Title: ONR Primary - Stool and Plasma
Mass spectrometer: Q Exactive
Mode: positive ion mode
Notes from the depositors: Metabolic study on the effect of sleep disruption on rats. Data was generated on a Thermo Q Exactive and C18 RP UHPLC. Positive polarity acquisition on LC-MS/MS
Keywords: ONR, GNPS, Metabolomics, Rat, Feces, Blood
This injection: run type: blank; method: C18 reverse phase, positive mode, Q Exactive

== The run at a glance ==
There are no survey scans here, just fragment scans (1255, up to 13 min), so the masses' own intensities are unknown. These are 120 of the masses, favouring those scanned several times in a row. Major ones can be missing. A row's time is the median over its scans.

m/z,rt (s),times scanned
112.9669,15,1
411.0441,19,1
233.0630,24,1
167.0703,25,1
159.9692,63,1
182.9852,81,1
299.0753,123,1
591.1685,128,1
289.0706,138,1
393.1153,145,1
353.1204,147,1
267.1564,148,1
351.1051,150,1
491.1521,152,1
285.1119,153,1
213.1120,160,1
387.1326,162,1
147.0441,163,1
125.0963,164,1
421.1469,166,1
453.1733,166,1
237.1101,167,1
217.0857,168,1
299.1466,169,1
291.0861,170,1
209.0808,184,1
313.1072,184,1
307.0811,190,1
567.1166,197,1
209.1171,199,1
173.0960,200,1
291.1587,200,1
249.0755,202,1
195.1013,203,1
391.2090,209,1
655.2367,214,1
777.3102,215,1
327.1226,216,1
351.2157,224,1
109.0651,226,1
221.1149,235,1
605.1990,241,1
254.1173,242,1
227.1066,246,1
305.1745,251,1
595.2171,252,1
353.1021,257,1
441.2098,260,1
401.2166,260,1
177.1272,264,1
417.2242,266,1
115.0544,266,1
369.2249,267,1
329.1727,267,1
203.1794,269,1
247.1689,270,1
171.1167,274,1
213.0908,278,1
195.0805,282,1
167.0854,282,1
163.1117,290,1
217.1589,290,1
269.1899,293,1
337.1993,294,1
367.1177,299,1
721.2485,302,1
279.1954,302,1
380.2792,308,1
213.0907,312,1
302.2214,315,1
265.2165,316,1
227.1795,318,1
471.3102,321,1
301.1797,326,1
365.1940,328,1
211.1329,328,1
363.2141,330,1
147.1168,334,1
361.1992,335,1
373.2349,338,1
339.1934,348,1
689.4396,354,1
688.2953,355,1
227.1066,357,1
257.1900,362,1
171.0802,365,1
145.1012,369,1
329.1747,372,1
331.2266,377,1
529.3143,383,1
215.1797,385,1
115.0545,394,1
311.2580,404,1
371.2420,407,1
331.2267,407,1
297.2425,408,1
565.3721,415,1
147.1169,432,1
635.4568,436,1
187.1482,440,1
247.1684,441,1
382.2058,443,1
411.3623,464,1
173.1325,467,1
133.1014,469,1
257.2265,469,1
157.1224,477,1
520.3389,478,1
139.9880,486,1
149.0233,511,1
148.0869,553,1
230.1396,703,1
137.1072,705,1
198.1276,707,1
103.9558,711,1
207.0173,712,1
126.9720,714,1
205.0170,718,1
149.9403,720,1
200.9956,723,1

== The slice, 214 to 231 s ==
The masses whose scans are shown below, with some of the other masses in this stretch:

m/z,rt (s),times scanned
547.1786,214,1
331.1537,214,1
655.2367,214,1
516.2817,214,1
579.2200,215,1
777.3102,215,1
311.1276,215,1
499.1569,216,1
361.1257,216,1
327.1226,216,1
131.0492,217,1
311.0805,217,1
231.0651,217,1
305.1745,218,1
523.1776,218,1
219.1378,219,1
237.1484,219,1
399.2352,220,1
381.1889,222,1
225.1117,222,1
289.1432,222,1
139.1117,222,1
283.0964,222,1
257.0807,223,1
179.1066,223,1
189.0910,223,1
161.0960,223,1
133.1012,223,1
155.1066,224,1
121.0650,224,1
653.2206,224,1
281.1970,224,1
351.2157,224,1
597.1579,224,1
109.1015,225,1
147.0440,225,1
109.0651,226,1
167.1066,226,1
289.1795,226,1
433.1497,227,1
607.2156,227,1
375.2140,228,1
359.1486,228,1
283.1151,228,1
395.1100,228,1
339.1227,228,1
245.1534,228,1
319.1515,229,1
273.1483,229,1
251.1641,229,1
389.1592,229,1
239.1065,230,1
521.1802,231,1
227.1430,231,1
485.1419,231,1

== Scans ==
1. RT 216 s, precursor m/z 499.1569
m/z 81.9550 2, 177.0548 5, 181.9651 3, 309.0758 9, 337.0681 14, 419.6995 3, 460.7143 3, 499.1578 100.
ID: Ion formula probably C24H28NaO10+.

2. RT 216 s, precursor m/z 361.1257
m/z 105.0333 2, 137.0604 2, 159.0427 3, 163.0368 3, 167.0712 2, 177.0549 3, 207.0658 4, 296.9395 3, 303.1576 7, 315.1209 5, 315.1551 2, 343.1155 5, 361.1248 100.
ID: Mass differences fit H2O to 343.1155, CH2O2 to 315.1209. Assigned product ions: 343.1155 C17H20NaO6+, 315.1209 C16H20NaO5+, 207.0658 C11H11O4+, 159.0427 C8H8NaO2+. Ion formula probably C17H22NaO7+.

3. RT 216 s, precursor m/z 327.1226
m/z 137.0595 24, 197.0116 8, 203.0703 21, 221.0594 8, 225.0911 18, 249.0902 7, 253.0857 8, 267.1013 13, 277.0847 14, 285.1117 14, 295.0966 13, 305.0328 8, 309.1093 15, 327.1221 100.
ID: The ion is C19H19O5+.

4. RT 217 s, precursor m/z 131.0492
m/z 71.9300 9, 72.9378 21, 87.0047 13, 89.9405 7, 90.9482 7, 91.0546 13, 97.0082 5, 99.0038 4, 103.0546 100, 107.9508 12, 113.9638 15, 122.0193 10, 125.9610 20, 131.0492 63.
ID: Mass differences fit CO to 103.0546. Likely formula C9H6O ([M+H]+, ion C9H7O+).

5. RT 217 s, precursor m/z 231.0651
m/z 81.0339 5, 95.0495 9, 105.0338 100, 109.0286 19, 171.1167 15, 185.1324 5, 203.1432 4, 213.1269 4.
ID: Likely formula C13H10O4 ([M+H]+, ion C13H11O4+).
Structure candidates for C13H10O4 [M+H]+, most likely first:
- 6% (4-oxopyran-2-yl)methyl benzoate, O=C(OCc1cc(=O)cco1)c1ccccc1
- 5% (5-formylfuran-2-yl)methyl benzoate, O=Cc1ccc(COC(=O)c2ccccc2)o1
- 89% something else

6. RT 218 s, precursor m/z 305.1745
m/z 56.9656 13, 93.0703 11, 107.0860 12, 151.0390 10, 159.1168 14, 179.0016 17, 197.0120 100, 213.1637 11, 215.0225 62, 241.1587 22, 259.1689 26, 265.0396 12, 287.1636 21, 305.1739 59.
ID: Mass differences fit H2O to 287.1636, CH2O2 to 259.1689, CH2O2 + H2O to 241.1587, C6H10O4 to 159.1168. The ion is C18H25O4+.

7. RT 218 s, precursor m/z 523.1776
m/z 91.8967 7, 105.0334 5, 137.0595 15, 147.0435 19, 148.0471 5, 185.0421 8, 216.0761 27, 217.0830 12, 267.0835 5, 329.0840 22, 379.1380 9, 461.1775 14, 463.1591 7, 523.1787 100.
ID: Fragment formulas: 461.1775 C22H30NaO9+, 379.1380 C17H24NaO8+, 329.0840 C12H18NaO9+, 217.0830 C11H14NaO3+, 147.0435 C9H7O2+, 137.0595 C8H9O2+. Likely formula C23H32O12 ([M+Na]+, ion C23H32NaO12+).
Structure candidates for C23H32O12 [M+Na]+, most likely first:
- 17% CC=Cc1cc(OC)c(OC2OC(COC(=O)CC(C)(O)CC(=O)O)C(O)C(O)C2O)c(OC)c1 (in silico)
- 83% something else

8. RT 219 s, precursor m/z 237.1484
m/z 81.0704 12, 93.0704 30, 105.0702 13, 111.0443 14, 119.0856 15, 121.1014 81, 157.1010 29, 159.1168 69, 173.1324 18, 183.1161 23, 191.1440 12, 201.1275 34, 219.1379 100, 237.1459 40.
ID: Fragments: 219.1379 C14H19O2+, 201.1275 C14H17O+, 159.1168 C12H15+, 121.1014 C9H13+. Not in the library, but it fragments like Haageanolide (C=C1C(=O)OC2C=C(C)CCC=C(C)C(O)CC12) offset by -12.0000 = -C. (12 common, 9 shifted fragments) That gives C14H20O3 ([M+H]+). Treat the relationship as a lead only.

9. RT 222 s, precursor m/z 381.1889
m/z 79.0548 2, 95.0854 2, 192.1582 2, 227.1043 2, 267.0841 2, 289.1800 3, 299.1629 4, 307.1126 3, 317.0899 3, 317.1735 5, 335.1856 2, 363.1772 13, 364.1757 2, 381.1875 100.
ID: Mass differences fit CH2O2 + H2O to 317.1735. Ion formula probably C18H30NaO7+.

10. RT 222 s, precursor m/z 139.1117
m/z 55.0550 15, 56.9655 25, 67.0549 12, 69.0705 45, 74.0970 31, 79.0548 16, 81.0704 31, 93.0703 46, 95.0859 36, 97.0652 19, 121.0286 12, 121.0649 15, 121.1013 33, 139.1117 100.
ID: Assigned product ions: 95.0859 C7H11+, 93.0703 C7H9+, 69.0705 C5H9+. The ion is C9H15O+.

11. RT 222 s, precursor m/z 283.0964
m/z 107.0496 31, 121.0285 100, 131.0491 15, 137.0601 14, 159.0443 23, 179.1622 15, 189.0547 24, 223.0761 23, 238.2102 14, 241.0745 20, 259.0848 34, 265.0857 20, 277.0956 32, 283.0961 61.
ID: The ion is C17H15O4+.
Structure candidates, most likely first:
- 7% 3-[(3-hydroxy-4-methoxyphenyl)methylidene]chromen-4-one, COc1ccc(C=C2COc3ccccc3C2=O)cc1O as [M+H]+
- 5% 3-[(4-hydroxy-3-methoxyphenyl)methylidene]chromen-4-one, COc1cc(C=C2COc3ccccc3C2=O)ccc1O as [M+H]+
- 4% 3-(4-hydroxy-3-methoxyphenyl)prop-2-enyl 2-hydroxybenzoate, COc1cc(C=CCOC(=O)c2ccccc2O)ccc1O as [M+H-H2O]+
- 84% something else

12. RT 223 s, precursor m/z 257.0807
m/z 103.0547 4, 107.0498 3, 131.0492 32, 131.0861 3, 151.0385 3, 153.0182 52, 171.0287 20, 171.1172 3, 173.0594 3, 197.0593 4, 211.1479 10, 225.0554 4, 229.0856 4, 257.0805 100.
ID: Likely formula C15H12O4 ([M+H]+, ion C15H13O4+).
Structure candidates for C15H12O4 [M+H]+, most likely first:
- 47% Pinocembrin, O=C1CC(c2ccccc2)Oc2cc(O)cc(O)c21
- 8% Pinocembrin chalcone, O=C(C=Cc1ccccc1)c1c(O)cc(O)cc1O
- 45% something else

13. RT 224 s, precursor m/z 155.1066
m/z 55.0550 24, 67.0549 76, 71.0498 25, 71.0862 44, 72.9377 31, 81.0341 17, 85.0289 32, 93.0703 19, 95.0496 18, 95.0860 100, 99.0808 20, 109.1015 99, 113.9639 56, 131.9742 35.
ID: Peaks explained: 109.1015 C8H13+, 95.0860 C7H11+, 71.0862 C5H11+, 67.0549 C5H7+. The ion is C9H15O2+.
Structure candidates, most likely first:
- 10% 5-pentyl-3H-furan-2-one, CCCCCC1=CCC(=O)O1 as [M+H]+
- 6% 4-oxononanoic acid, CCCCCC(=O)CCC(=O)O as [M+H-H2O]+
- 84% something else

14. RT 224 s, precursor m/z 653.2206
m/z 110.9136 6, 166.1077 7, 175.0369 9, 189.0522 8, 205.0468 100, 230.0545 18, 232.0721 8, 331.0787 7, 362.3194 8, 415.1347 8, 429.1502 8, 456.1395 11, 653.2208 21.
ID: Likely formula C32H38O13 ([M+Na]+, ion C32H38NaO13+). Likely class: Furanoid lignans.

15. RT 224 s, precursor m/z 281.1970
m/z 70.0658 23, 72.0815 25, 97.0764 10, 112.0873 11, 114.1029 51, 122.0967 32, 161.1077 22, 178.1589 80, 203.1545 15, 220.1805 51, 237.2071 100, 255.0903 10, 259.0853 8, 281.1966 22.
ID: Mass differences fit CO2 to 237.2071. Ion formula probably C14H25N4O2+.

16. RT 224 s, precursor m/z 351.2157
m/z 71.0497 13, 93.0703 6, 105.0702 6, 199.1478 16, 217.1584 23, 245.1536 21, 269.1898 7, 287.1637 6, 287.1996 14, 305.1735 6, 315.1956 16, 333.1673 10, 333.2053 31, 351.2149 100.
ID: Mass differences fit H2O to 333.2053, 2 H2O to 315.1956, C2H6O to 305.1735, CH2O2 + H2O to 287.1996. By mass alone: 105.0702 C8H9+, 93.0703 C7H9+, 71.0497 C4H7O+. No formula scored well. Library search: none.

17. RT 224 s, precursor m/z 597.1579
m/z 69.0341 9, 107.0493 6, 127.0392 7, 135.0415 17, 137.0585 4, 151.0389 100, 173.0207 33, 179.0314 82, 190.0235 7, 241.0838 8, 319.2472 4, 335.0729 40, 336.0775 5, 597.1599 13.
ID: Ion formula probably C28H30NaO13+.

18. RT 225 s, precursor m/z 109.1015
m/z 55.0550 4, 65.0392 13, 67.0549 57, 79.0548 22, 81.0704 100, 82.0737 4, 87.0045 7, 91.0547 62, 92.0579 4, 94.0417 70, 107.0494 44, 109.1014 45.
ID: The ion is C8H13+.

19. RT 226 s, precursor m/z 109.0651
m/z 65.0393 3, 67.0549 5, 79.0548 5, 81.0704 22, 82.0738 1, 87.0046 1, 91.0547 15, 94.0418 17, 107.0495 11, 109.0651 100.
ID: Assigned product ions: 91.0547 C7H7+, 81.0704 C6H9+, 79.0548 C6H7+, 67.0549 C5H7+. The ion is C7H9O+.

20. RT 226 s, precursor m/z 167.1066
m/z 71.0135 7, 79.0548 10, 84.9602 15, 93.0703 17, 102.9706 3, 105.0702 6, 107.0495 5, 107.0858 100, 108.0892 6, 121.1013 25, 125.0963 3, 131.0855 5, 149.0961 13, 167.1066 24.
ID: Fragments: 149.0961 C10H13O+, 121.1013 C9H13+, 107.0858 C8H11+, 93.0703 C7H9+, 79.0548 C6H7+, 71.0135 C3H3O2+. The ion is C10H15O2+.

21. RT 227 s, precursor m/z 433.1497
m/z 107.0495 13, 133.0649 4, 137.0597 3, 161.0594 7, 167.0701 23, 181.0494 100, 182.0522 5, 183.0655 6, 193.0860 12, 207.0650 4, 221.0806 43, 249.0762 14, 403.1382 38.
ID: Likely formula C22H24O9 ([M+H]+, ion C22H25O9+).
Structure candidates for C22H24O9 [M+H]+, most likely first:
- 18% C=C(C(=O)c1cc(OC)c(O)c(OC)c1)C(CO)C(=O)c1cc(OC)c(O)c(OC)c1
- 9% COc1cc(C2OC(=O)C3C(c4cc(OC)c(O)c(OC)c4)OCC23)cc(OC)c1O (in silico)
- 73% something else

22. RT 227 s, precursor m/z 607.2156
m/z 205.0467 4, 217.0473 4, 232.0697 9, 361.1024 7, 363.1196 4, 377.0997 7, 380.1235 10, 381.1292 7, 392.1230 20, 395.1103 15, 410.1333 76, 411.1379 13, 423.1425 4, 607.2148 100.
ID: Likely formula C31H36O11 ([M+Na]+, ion C31H36NaO11+). Likely class: 2-arylbenzofuran flavonoids.
Structure candidates for C31H36O11 [M+Na]+, most likely first:
- 47% buddlenol B, COc1cc(C(O)C(CO)Oc2c(OC)cc(C3Oc4c(OC)cc(C=CCO)cc4C3CO)cc2OC)ccc1O
- 53% something else

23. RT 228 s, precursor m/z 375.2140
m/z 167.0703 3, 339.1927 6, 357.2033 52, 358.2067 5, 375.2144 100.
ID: Fragments: 357.2033 C20H30NaO4+, 167.0703 C9H11O3+. Likely formula C20H32O5 ([M+Na]+, ion C20H32NaO5+).
Structure candidates for C20H32O5 [M+Na]+, most likely first:
- 14% Prostaglandin E2, CCCCCC(O)C=CC1C(O)CC(=O)C1CC=CCCCC(=O)O
- 11% PGI2, CCCCCC(O)C=CC1C(O)CC2OC(=CCCCC(=O)O)CC21
- 5% CC1=CC(=O)CC(C)(O)C2C(O)CC(C)(O)C2C(=O)C(C(C)C)CC1
- 70% something else

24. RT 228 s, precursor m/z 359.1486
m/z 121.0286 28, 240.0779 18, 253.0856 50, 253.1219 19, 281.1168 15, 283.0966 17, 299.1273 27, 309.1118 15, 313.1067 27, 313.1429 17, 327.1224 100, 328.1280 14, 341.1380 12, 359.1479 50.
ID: Peaks explained: 327.1224 C19H19O5+, 253.0856 C16H13O3+, 121.0286 C7H5O2+. Likely formula C20H22O6 ([M+H]+, ion C20H23O6+). Likely class: 2-arylbenzofuran flavonoids.
Structure candidates for C20H22O6 [M+H]+, most likely first:
- 49% COc1cc(-c2cc3cc(CCCO)cc(OC)c3o2)cc(OC)c1O
- 51% something else

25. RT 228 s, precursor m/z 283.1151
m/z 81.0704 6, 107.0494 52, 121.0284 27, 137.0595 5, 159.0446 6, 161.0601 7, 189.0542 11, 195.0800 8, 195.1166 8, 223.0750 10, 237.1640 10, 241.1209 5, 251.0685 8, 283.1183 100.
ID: By mass alone: 107.0494 C7H7O+, 81.0704 C6H9+. Candidate ion formulas, none certain: C12H20NaO6+, score 0.12. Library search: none.

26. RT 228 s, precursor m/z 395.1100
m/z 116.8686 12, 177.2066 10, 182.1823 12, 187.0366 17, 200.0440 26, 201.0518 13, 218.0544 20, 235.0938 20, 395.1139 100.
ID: Likely formula C20H20O7 ([M+Na]+, ion C20H20NaO7+).

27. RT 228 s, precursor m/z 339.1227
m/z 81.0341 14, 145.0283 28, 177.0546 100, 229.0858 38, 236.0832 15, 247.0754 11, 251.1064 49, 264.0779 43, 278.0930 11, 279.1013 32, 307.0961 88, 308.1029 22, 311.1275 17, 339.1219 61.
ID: The ion is C20H19O5+. Possibly formed in the source.

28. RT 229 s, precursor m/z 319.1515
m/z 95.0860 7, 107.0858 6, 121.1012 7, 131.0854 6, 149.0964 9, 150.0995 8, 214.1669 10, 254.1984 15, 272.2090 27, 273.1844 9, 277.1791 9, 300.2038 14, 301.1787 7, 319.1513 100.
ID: The ion is C16H24NaO5+. Another ion of the same compound would help confirm this.

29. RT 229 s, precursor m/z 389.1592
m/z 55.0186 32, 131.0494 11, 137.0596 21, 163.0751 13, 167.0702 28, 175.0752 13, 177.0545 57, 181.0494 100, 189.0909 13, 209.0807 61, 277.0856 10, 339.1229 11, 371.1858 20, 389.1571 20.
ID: Likely formula C21H24O7 ([M+H]+, ion C21H25O7+). Likely class: Furanoid lignans.
Structure candidates for C21H24O7 [M+H]+, most likely first:
- 12% Medioresil, COc1cc(C2OCC3C(c4cc(OC)c(O)c(OC)c4)OCC23)ccc1O
- 11% COc1cc(CC2COCC2C(=O)c2cc(OC)c(O)c(OC)c2)ccc1O (in silico)
- 77% something else

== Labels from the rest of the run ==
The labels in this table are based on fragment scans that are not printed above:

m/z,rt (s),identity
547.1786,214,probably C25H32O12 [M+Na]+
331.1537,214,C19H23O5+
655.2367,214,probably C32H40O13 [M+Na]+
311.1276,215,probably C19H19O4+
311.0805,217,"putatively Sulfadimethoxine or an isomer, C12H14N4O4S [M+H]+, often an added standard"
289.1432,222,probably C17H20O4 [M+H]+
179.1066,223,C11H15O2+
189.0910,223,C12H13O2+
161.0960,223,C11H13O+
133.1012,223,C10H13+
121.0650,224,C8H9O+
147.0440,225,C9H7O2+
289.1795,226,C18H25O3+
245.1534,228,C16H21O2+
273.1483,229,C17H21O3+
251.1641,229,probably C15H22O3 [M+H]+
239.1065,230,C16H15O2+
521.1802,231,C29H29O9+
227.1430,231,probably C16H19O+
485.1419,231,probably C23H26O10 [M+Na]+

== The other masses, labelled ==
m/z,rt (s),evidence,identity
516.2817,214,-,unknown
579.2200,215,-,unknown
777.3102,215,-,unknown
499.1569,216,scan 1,tentatively C24H28NaO10+
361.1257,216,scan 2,tentatively C17H22NaO7+
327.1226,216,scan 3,C19H19O5+
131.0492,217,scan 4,probably C9H6O [M+H]+
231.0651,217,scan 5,probably C13H10O4 [M+H]+
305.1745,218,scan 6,probably C18H25O4+
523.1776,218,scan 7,probably C23H32O12 [M+Na]+
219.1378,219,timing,probably [M+H-H2O]+ of the molecule that gives 237.1484 (C14H20O3)
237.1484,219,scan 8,probably C14H20O3 [M+H]+
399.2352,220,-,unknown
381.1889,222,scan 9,tentatively C18H30NaO7+
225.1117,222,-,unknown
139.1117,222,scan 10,C9H15O+
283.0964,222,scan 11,C17H15O4+
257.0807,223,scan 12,probably C15H12O4 [M+H]+
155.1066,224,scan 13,C9H15O2+
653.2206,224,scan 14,probably C32H38O13 [M+Na]+
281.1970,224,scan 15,tentatively C14H25N4O2+
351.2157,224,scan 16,unknown
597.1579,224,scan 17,tentatively C28H30NaO13+
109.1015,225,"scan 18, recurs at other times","C8H13+ (perhaps background, or a peak's tail)"
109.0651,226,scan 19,C7H9O+
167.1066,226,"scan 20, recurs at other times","C10H15O2+ (perhaps background, or a peak's tail)"
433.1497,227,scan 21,probably C22H24O9 [M+H]+
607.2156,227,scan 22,probably C31H36O11 [M+Na]+
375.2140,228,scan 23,probably C20H32O5 [M+Na]+
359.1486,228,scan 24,probably C20H22O6 [M+H]+
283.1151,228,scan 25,unknown
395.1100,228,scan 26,probably C20H20O7 [M+Na]+
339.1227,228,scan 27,C20H19O5+
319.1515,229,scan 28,probably C16H24NaO5+
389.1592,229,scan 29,probably C21H24O7 [M+H]+

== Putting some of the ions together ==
- At 219 s, 2 masses probably come from one molecule, C14H20O3: 237.1484 [M+H]+ and 219.1378 [M+H-H2O]+.